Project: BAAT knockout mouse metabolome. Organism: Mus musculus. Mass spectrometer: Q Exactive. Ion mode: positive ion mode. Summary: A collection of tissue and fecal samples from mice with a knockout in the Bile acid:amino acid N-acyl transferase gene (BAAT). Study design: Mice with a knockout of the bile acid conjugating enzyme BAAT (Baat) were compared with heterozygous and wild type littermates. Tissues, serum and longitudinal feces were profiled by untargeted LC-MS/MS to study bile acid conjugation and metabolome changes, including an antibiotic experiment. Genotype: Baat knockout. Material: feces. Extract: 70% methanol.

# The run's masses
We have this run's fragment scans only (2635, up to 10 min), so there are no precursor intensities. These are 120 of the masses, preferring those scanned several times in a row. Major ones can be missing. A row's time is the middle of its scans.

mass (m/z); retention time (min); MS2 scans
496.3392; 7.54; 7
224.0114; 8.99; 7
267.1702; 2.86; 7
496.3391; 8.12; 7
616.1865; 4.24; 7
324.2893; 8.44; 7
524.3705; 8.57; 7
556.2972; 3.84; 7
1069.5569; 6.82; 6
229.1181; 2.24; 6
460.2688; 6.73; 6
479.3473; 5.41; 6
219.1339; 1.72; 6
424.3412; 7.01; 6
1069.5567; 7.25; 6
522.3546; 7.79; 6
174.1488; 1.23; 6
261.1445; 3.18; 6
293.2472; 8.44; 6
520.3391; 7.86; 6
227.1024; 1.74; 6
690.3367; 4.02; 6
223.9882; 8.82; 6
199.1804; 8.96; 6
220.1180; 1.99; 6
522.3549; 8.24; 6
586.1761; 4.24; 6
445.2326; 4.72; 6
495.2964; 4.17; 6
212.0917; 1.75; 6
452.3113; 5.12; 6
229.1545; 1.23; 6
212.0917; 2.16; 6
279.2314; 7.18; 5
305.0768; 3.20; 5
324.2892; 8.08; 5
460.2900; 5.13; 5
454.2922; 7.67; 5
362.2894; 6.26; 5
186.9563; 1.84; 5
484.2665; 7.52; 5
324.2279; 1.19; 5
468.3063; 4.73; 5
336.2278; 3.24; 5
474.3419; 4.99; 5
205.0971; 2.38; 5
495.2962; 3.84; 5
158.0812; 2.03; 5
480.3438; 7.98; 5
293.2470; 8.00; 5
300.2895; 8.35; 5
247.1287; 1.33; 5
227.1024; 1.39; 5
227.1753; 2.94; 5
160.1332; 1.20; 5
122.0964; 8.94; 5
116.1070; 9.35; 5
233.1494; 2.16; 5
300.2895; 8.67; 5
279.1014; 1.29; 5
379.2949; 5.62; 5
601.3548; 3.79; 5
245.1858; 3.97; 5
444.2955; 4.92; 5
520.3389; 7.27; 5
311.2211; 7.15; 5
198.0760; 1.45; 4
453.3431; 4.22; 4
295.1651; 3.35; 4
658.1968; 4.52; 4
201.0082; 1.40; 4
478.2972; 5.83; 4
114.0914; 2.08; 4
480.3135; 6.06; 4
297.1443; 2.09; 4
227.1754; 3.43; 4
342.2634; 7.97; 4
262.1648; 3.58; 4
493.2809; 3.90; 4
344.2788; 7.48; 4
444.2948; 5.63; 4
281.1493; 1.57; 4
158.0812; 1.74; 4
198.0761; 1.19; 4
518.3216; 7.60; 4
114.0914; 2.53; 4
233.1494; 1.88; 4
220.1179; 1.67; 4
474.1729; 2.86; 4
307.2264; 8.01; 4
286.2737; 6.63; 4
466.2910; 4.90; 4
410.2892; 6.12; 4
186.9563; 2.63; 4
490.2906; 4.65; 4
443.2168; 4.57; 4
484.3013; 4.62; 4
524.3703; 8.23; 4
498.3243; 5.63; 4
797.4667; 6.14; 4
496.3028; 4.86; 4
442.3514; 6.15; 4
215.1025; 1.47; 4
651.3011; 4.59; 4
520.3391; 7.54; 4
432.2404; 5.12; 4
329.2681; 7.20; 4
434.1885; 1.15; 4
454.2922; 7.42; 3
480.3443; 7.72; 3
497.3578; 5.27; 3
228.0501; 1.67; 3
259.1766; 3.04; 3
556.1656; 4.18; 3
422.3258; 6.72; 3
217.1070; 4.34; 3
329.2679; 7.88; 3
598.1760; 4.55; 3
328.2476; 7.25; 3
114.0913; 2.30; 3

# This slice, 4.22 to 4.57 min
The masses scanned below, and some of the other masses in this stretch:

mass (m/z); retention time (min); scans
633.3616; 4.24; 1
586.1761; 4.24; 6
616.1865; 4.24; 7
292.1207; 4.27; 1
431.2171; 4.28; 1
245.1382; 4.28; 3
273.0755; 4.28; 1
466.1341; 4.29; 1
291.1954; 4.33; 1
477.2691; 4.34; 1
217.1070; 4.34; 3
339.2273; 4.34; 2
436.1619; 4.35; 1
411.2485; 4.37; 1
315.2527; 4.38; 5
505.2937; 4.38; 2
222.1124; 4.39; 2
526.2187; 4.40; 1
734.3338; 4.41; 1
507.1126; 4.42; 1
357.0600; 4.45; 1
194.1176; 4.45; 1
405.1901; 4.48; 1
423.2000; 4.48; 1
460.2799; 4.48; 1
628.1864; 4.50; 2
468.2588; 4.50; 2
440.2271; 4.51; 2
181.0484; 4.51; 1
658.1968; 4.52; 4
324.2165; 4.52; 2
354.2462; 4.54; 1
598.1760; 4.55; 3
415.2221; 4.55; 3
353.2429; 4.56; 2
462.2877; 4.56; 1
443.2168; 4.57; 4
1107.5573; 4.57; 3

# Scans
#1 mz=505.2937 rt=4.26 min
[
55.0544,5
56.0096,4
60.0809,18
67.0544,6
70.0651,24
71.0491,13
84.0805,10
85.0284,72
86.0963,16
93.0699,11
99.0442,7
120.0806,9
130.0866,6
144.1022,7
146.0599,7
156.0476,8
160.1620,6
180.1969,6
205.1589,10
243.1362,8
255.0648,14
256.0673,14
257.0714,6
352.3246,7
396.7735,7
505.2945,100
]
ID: By mass alone: 144.1022 C7H14NO2+, 130.0866 C6H12NO2+, 120.0806 C8H10N+, 99.0442 C5H7O2+, 93.0699 C7H9+, 86.0963 C5H12N+, 85.0284 C4H5O2+, 84.0805 C5H10N+, 71.0491 C4H7O+, 70.0651 C4H8N+, 67.0544 C5H7+, 60.0809 C3H10N+, 55.0544 C4H7+. Possible markers: 86.0963 (leucine or isoleucine immonium), 85.0284 (the acylcarnitine marker), 70.0651 (proline immonium). No formula scored well. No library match.

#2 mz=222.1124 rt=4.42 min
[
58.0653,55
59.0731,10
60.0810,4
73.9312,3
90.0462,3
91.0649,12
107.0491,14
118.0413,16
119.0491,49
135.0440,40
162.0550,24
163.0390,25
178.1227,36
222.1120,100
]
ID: Ion formula C12H16NO3+; adduct and structure open. Confidence 1.00.
Assigned peaks:
  58.0653 C3H8N+
  60.0810 C3H10N+
  107.0491 C7H7O+
  118.0413 C8H6O+•
  119.0491 C8H7O+
  135.0440 C8H7O2+
  162.0550 C9H8NO2+
  163.0390 C9H7O3+
  178.1227 C11H16NO+
  222.1120 C12H16NO3+ (precursor)

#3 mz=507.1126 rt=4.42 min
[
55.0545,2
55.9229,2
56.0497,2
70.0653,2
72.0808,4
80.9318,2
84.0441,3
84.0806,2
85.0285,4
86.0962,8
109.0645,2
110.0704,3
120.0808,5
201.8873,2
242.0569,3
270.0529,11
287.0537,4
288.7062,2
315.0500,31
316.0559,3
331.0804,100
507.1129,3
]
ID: C23H23O13+; most likely C23H22O13 as [M+H]+. No structure assigned. Confidence 0.81. Class: Flavonoids.
Assigned peaks:
  85.0285 C4H5O2+
  270.0529 C15H10O5+•
  315.0500 C16H11O7+
  331.0804 C17H15O7+
  507.1129 C23H23O13+ (precursor)
Ranked candidates for C23H22O13 [M+H]+:
  7-GlcA tricin, COc1cc(-c2cc(=O)c3c(O)cc(OC4OC(C(=O)O)C(O)C(O)C4O)cc3o2)cc(OC)c1O, p=0.19
  COc1cc(-c2cc(=O)c3c(O)cc(OC4OC(C(=O)O)C(O)C(O)C4O)cc3o2)cc(O)c1OC, p=0.04
  none of these, p=0.77

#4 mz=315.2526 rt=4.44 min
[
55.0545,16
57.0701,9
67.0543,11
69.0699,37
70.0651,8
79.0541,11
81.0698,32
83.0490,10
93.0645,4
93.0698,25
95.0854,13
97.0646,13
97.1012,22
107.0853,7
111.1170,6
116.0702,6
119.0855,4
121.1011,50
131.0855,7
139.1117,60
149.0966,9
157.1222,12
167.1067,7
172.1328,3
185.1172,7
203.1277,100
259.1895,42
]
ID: [M+H]+, C18H34O4, CCCCOC(=O)CCCCCCCCC(=O)OCCCC, Dibutyl sebacate [level 2].
Assigned peaks:
  55.0545 C4H7+
  57.0701 C4H9+ (*CCCC)
  67.0543 C5H7+
  69.0699 C5H9+
  79.0541 C6H7+
  81.0698 C6H9+
  83.0490 C5H7O+
  93.0698 C7H9+
  95.0854 C7H11+
  97.0646 C6H9O+
  97.1012 C7H13+
  107.0853 C8H11+
  111.1170 C8H15+
  119.0855 C9H11+
  121.1011 C9H13+
  131.0855 C10H11+
  139.1117 C9H15O+
  149.0966 C10H13O+
  157.1222 C9H17O2+ (*CCCCC(=O)OCCCC)
  167.1067 C10H15O2+
  185.1172 C10H17O3+
  203.1277 C10H19O4+
  259.1895 C14H27O4+ (*OC(=O)CCCCCCCCC(=O)OCCCC)

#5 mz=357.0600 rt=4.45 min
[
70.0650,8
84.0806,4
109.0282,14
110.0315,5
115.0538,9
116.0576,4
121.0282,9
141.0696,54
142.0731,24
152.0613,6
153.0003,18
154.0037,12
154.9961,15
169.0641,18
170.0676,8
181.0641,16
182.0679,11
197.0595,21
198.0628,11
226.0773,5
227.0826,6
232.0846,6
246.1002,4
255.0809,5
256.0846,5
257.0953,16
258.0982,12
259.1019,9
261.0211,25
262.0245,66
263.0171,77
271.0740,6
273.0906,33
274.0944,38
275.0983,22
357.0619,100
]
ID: Reads as calcium adduct ion (CaC13H16N3O5Na+). Confidence 0.52.

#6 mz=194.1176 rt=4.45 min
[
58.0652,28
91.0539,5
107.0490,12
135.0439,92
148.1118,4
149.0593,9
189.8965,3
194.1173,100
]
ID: Tentatively (4-carboxyphenyl)methyl-trimethylazanium, C[N+](C)(C)Cc1ccc(C(=O)O)cc1 (C11H16NO2, [M]+). Confidence 0.57.
Assigned peaks:
  58.0652 C3H8N+
  91.0539 C7H7+
  107.0490 C7H7O+
  135.0439 C8H7O2+
  148.1118 C10H14N+
  149.0593 C9H9O2+
  194.1173 C11H16NO2+ (precursor)
Ranked candidates for C11H16NO2 [M]+:
  (4-carboxyphenyl)methyl-trimethylazanium, C[N+](C)(C)Cc1ccc(C(=O)O)cc1, p=0.57
  (3-carboxyphenyl)methyl-trimethylazanium, C[N+](C)(C)Cc1cccc(C(=O)O)c1, p=0.06
  none of these, p=0.37

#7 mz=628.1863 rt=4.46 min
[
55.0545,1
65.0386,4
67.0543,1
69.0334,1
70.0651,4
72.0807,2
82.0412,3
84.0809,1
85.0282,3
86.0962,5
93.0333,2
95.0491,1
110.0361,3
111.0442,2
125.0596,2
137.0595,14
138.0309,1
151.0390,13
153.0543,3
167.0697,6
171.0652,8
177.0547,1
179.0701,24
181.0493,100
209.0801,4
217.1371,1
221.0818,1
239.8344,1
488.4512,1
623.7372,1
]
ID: Ion formula C27H34NO16+; adduct and structure open. Confidence 0.97.
Assigned peaks:
  65.0386 C5H5+
  137.0595 C8H9O2+
  151.0390 C8H7O3+
  167.0697 C9H11O3+
  171.0652 C8H11O4+
  179.0701 C10H11O3+
  181.0493 C9H9O4+
  209.0801 C11H13O4+

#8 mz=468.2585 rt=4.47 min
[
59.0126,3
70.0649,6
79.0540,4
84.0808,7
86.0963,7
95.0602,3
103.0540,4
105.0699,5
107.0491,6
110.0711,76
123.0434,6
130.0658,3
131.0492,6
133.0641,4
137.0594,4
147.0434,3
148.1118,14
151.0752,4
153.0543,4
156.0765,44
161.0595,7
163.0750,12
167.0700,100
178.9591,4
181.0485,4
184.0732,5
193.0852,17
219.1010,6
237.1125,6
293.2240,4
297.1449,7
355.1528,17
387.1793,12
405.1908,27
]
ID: By mass alone: 156.0765 C6H10N3O2+, 148.1118 C10H14N+, 110.0711 C5H8N3+, 107.0491 C7H7O+, 105.0699 C8H9+, 86.0963 C5H12N+, 84.0808 C5H10N+, 70.0649 C4H8N+. Possible markers: 110.0711 (histidine immonium). No formula scored well. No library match.

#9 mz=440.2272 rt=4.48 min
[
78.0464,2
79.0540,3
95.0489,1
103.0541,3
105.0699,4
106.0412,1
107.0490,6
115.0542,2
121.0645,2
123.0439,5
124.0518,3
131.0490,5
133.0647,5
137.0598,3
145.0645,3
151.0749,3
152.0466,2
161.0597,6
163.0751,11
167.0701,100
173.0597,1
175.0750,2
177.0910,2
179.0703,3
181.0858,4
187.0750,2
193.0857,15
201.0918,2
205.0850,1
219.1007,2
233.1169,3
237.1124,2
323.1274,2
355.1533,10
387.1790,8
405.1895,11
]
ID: Tentatively 5,5'-Dimethoxysecoisolariciresinol, COc1cc(CC(CO)C(CO)Cc2cc(OC)c(O)c(OC)c2)cc(OC)c1O (C22H30O8, [M+NH4]+). Confidence 0.54.
Assigned peaks:
  105.0699 C8H9+
  107.0490 C7H7O+
  123.0439 C7H7O2+
  131.0490 C9H7O+
  133.0647 C9H9O+
  161.0597 C10H9O2+
  163.0751 C10H11O2+
  167.0701 C9H11O3+
  181.0858 C10H13O3+
  193.0857 C11H13O3+
  355.1533 C21H23O5+
  387.1790 C22H27O6+
  405.1895 C22H29O7+
Ranked candidates for C22H30O8 [M+NH4]+:
  5,5'-Dimethoxysecoisolariciresinol, COc1cc(CC(CO)C(CO)Cc2cc(OC)c(O)c(OC)c2)cc(OC)c1O, p=0.54
  none of these, p=0.46

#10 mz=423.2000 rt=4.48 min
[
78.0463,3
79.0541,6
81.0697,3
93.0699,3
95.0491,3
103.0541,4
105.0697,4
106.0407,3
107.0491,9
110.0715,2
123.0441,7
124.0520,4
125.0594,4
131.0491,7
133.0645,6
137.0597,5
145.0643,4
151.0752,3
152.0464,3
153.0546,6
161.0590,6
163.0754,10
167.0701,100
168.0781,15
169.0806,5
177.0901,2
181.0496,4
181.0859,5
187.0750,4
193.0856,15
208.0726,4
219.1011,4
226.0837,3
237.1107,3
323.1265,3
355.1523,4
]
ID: Elutes with scan 9, and the two masses fit one molecule, C22H30O8, as [M+NH4]+ there and [M+H]+ here. Tentatively 5,5'-Dimethoxysecoisolariciresinol, COc1cc(CC(CO)C(CO)Cc2cc(OC)c(O)c(OC)c2)cc(OC)c1O (C22H30O8, [M+H]+). Confidence 0.53.
Assigned peaks:
  79.0541 C6H7+
  103.0541 C8H7+
  105.0697 C8H9+
  107.0491 C7H7O+
  123.0441 C7H7O2+
  131.0491 C9H7O+
  133.0645 C9H9O+
  137.0597 C8H9O2+
  153.0546 C8H9O3+
  161.0590 C10H9O2+
  163.0754 C10H11O2+
  167.0701 C9H11O3+
  168.0781 C9H12O3+•
  181.0496 C9H9O4+
  181.0859 C10H13O3+
  187.0750 C12H11O2+
  193.0856 C11H13O3+
Ranked candidates for C22H30O8 [M+H]+:
  5,5'-Dimethoxysecoisolariciresinol, COc1cc(CC(CO)C(CO)Cc2cc(OC)c(O)c(OC)c2)cc(OC)c1O, p=0.53
  COc1cc(CC(O)C(O)CC(O)CCc2cc(OC)c(O)c(OC)c2)ccc1O, p=0.04
  none of these, p=0.43

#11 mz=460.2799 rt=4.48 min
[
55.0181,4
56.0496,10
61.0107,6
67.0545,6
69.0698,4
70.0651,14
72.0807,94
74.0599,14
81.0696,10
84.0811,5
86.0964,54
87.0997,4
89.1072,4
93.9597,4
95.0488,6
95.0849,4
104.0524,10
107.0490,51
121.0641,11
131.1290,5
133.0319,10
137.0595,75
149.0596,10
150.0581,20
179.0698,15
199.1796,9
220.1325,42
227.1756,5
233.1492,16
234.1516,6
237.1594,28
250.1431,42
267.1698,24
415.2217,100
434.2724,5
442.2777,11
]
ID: Ion formula probably C25H38N3O5+. Another ion of the same compound would help confirm this. Confidence 0.58.
Assigned peaks:
  55.0181 C3H3O+
  56.0496 C3H6N+
  67.0545 C5H7+
  69.0698 C5H9+
  70.0651 C4H8N+
  72.0807 C4H10N+
  74.0599 C3H8NO+
  81.0696 C6H9+
  84.0811 C5H10N+
  86.0964 C5H12N+
  89.1072 C4H13N2+
  95.0488 C6H7O+
  95.0849 C7H11+
  107.0490 C7H7O+
  121.0641 C8H9O+
  137.0595 C8H9O2+
  149.0596 C9H9O2+
  179.0698 C10H11O3+
  199.1796 C11H23N2O+
  220.1325 C13H18NO2+
  227.1756 C12H23N2O2+
  233.1492 C10H21N2O4+
  237.1594 C13H21N2O2+
  250.1431 C14H20NO3+
  267.1698 C14H23N2O3+
  415.2217 C23H31N2O5+

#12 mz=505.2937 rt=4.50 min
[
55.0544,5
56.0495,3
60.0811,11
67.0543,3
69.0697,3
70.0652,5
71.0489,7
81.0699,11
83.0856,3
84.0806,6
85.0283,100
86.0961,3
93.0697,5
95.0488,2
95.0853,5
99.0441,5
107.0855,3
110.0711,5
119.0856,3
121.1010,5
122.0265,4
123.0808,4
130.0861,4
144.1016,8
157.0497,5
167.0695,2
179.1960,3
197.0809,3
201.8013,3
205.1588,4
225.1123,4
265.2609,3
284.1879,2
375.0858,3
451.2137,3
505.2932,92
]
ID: By mass alone: 144.1016 C7H14NO2+, 121.1010 C9H13+, 99.0441 C5H7O2+, 95.0853 C7H11+, 85.0283 C4H5O2+, 84.0806 C5H10N+, 81.0699 C6H9+, 71.0489 C4H7O+, 70.0652 C4H8N+, 60.0811 C3H10N+, 55.0544 C4H7+. Possible markers: 85.0283 (the acylcarnitine marker). Candidate ion formulas, none certain: C24H45N2O7S+ 0.30. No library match.

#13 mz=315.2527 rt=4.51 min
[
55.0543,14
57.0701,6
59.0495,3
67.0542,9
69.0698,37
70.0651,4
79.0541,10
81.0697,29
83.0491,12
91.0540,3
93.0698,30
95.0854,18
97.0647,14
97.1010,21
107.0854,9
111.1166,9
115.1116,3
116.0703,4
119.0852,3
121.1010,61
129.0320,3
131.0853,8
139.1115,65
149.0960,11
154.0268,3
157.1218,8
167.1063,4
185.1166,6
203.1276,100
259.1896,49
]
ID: Putatively Dibutyl sebacate (C18H34O4, [M+H]+): CCCCOC(=O)CCCCCCCCC(=O)OCCCC.
Assigned peaks:
  55.0543 C4H7+
  57.0701 C4H9+ (*CCCC)
  67.0542 C5H7+
  69.0698 C5H9+
  79.0541 C6H7+
  81.0697 C6H9+
  83.0491 C5H7O+
  91.0540 C7H7+
  93.0698 C7H9+
  95.0854 C7H11+
  97.0647 C6H9O+
  97.1010 C7H13+
  107.0854 C8H11+
  111.1166 C8H15+
  119.0852 C9H11+
  121.1010 C9H13+
  131.0853 C10H11+
  139.1115 C9H15O+
  149.0960 C10H13O+
  157.1218 C9H17O2+ (*CCCCC(=O)OCCCC)
  167.1063 C10H15O2+
  185.1166 C10H17O3+
  203.1276 C10H19O4+
  259.1896 C14H27O4+ (*OC(=O)CCCCCCCCC(=O)OCCCC)

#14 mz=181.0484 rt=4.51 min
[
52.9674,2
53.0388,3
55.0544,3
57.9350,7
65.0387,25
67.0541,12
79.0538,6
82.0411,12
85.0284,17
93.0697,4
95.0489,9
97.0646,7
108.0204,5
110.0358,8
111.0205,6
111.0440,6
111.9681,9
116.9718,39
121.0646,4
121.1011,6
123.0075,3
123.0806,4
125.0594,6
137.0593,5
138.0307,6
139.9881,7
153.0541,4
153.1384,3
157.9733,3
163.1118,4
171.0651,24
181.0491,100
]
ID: Tentatively Syringic acid, COc1cc(C(=O)O)cc(OC)c1O (C9H10O5, [M+H-H2O]+). Confidence 0.70. Class: Benzene and substituted derivatives.
Assigned peaks:
  53.0388 C4H5+
  65.0387 C5H5+
  67.0541 C5H7+
  79.0538 C6H7+
  85.0284 C4H5O2+
  93.0697 C7H9+
  95.0489 C6H7O+
  97.0646 C6H9O+
  108.0204 C6H4O2+•
  110.0358 C6H6O2+•
  111.0440 C6H7O2+
  125.0594 C7H9O2+
  137.0593 C8H9O2+
  138.0307 C7H6O3+•
  153.0541 C8H9O3+
  181.0491 C9H9O4+ (precursor)
Ranked candidates for C9H10O5 [M+H-H2O]+:
  Syringic acid, COc1cc(C(=O)O)cc(OC)c1O, p=0.70
  3-Hydroxy-4,5-dimethoxybenzoic acid, COc1cc(C(=O)O)cc(O)c1OC, p=0.05
  none of these, p=0.25

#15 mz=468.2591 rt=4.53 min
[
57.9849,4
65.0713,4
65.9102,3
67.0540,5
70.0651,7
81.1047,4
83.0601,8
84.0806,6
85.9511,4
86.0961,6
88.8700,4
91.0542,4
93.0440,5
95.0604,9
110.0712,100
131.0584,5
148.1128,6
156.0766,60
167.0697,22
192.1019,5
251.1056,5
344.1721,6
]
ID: By mass alone: 156.0766 C6H10N3O2+, 110.0712 C5H8N3+, 95.0604 C5H7N2+, 86.0961 C5H12N+, 84.0806 C5H10N+, 83.0601 C4H7N2+, 70.0651 C4H8N+. Possible markers: 110.0712 (histidine immonium). No formula scored well. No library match.

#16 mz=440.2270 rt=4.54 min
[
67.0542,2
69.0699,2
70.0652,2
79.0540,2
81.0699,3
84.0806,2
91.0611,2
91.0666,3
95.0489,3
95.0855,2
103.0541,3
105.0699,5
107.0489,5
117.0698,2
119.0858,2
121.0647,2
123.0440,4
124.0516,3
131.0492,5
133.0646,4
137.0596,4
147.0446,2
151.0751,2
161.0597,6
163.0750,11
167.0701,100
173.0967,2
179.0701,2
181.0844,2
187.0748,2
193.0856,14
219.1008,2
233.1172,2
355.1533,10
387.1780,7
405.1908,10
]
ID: Tentatively 5,5'-Dimethoxysecoisolariciresinol, COc1cc(CC(CO)C(CO)Cc2cc(OC)c(O)c(OC)c2)cc(OC)c1O (C22H30O8, [M+NH4]+). Confidence 0.52. Class: Dibenzylbutane lignans.
Assigned peaks:
  105.0699 C8H9+
  107.0489 C7H7O+
  123.0440 C7H7O2+
  131.0492 C9H7O+
  161.0597 C10H9O2+
  163.0750 C10H11O2+
  167.0701 C9H11O3+
  193.0856 C11H13O3+
  355.1533 C21H23O5+
  405.1908 C22H29O7+
Ranked candidates for C22H30O8 [M+NH4]+:
  5,5'-Dimethoxysecoisolariciresinol, COc1cc(CC(CO)C(CO)Cc2cc(OC)c(O)c(OC)c2)cc(OC)c1O, p=0.52
  none of these, p=0.48

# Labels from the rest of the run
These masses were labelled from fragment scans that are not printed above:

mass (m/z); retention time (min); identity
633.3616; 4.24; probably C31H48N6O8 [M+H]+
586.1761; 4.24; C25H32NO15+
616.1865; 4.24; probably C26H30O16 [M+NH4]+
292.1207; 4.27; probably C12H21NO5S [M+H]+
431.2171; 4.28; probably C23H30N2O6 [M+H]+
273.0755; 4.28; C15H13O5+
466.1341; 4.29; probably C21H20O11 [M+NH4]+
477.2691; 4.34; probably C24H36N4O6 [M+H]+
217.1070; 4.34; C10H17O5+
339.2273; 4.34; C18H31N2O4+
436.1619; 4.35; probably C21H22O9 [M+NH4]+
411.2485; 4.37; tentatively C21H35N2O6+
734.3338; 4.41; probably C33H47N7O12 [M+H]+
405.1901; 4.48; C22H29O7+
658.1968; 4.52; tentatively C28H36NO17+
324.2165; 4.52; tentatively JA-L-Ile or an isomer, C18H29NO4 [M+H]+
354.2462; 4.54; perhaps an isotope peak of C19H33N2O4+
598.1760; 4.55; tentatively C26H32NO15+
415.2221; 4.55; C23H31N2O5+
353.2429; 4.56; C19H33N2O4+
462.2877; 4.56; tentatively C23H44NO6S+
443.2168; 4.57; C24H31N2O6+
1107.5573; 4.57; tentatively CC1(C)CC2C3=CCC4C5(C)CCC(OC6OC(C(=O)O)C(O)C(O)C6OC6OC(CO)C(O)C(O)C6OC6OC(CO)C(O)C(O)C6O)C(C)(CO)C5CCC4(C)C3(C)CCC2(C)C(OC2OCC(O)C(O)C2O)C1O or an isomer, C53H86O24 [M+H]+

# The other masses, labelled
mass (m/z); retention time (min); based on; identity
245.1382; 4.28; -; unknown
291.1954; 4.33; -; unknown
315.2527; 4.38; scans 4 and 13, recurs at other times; putatively Dibutyl sebacate, C18H34O4 [M+H]+, usually a lab contaminant (perhaps background, or a peak's tail)
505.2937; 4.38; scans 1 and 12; unknown
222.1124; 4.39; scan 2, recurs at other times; C12H16NO3+ (perhaps background, or a peak's tail)
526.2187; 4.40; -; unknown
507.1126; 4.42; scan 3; probably C23H22O13 [M+H]+
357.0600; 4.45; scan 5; probably a calcium adduct ion
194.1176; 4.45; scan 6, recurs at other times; tentatively (4-carboxyphenyl)methyl-trimethylazanium, C11H16NO2 [M]+, usually a lab contaminant (perhaps background, or a peak's tail)
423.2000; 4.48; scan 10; tentatively 5,5'-Dimethoxysecoisolariciresinol, C22H30O8 [M+H]+
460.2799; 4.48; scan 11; tentatively C25H38N3O5+
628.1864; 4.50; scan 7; C27H34NO16+
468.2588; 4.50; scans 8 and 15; unknown
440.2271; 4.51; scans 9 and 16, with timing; probably [M+NH4]+ of the molecule that gives 423.2000 (tentatively 5,5'-Dimethoxysecoisolariciresinol)
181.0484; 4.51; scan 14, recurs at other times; tentatively Syringic acid, C9H10O5 [M+H-H2O]+ (perhaps background, or a peak's tail)

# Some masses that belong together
- At 4.48 min, 2 masses probably come from one molecule, tentatively 5,5'-Dimethoxysecoisolariciresinol (C22H30O8): 423.2000 [M+H]+ and 440.2271 [M+NH4]+.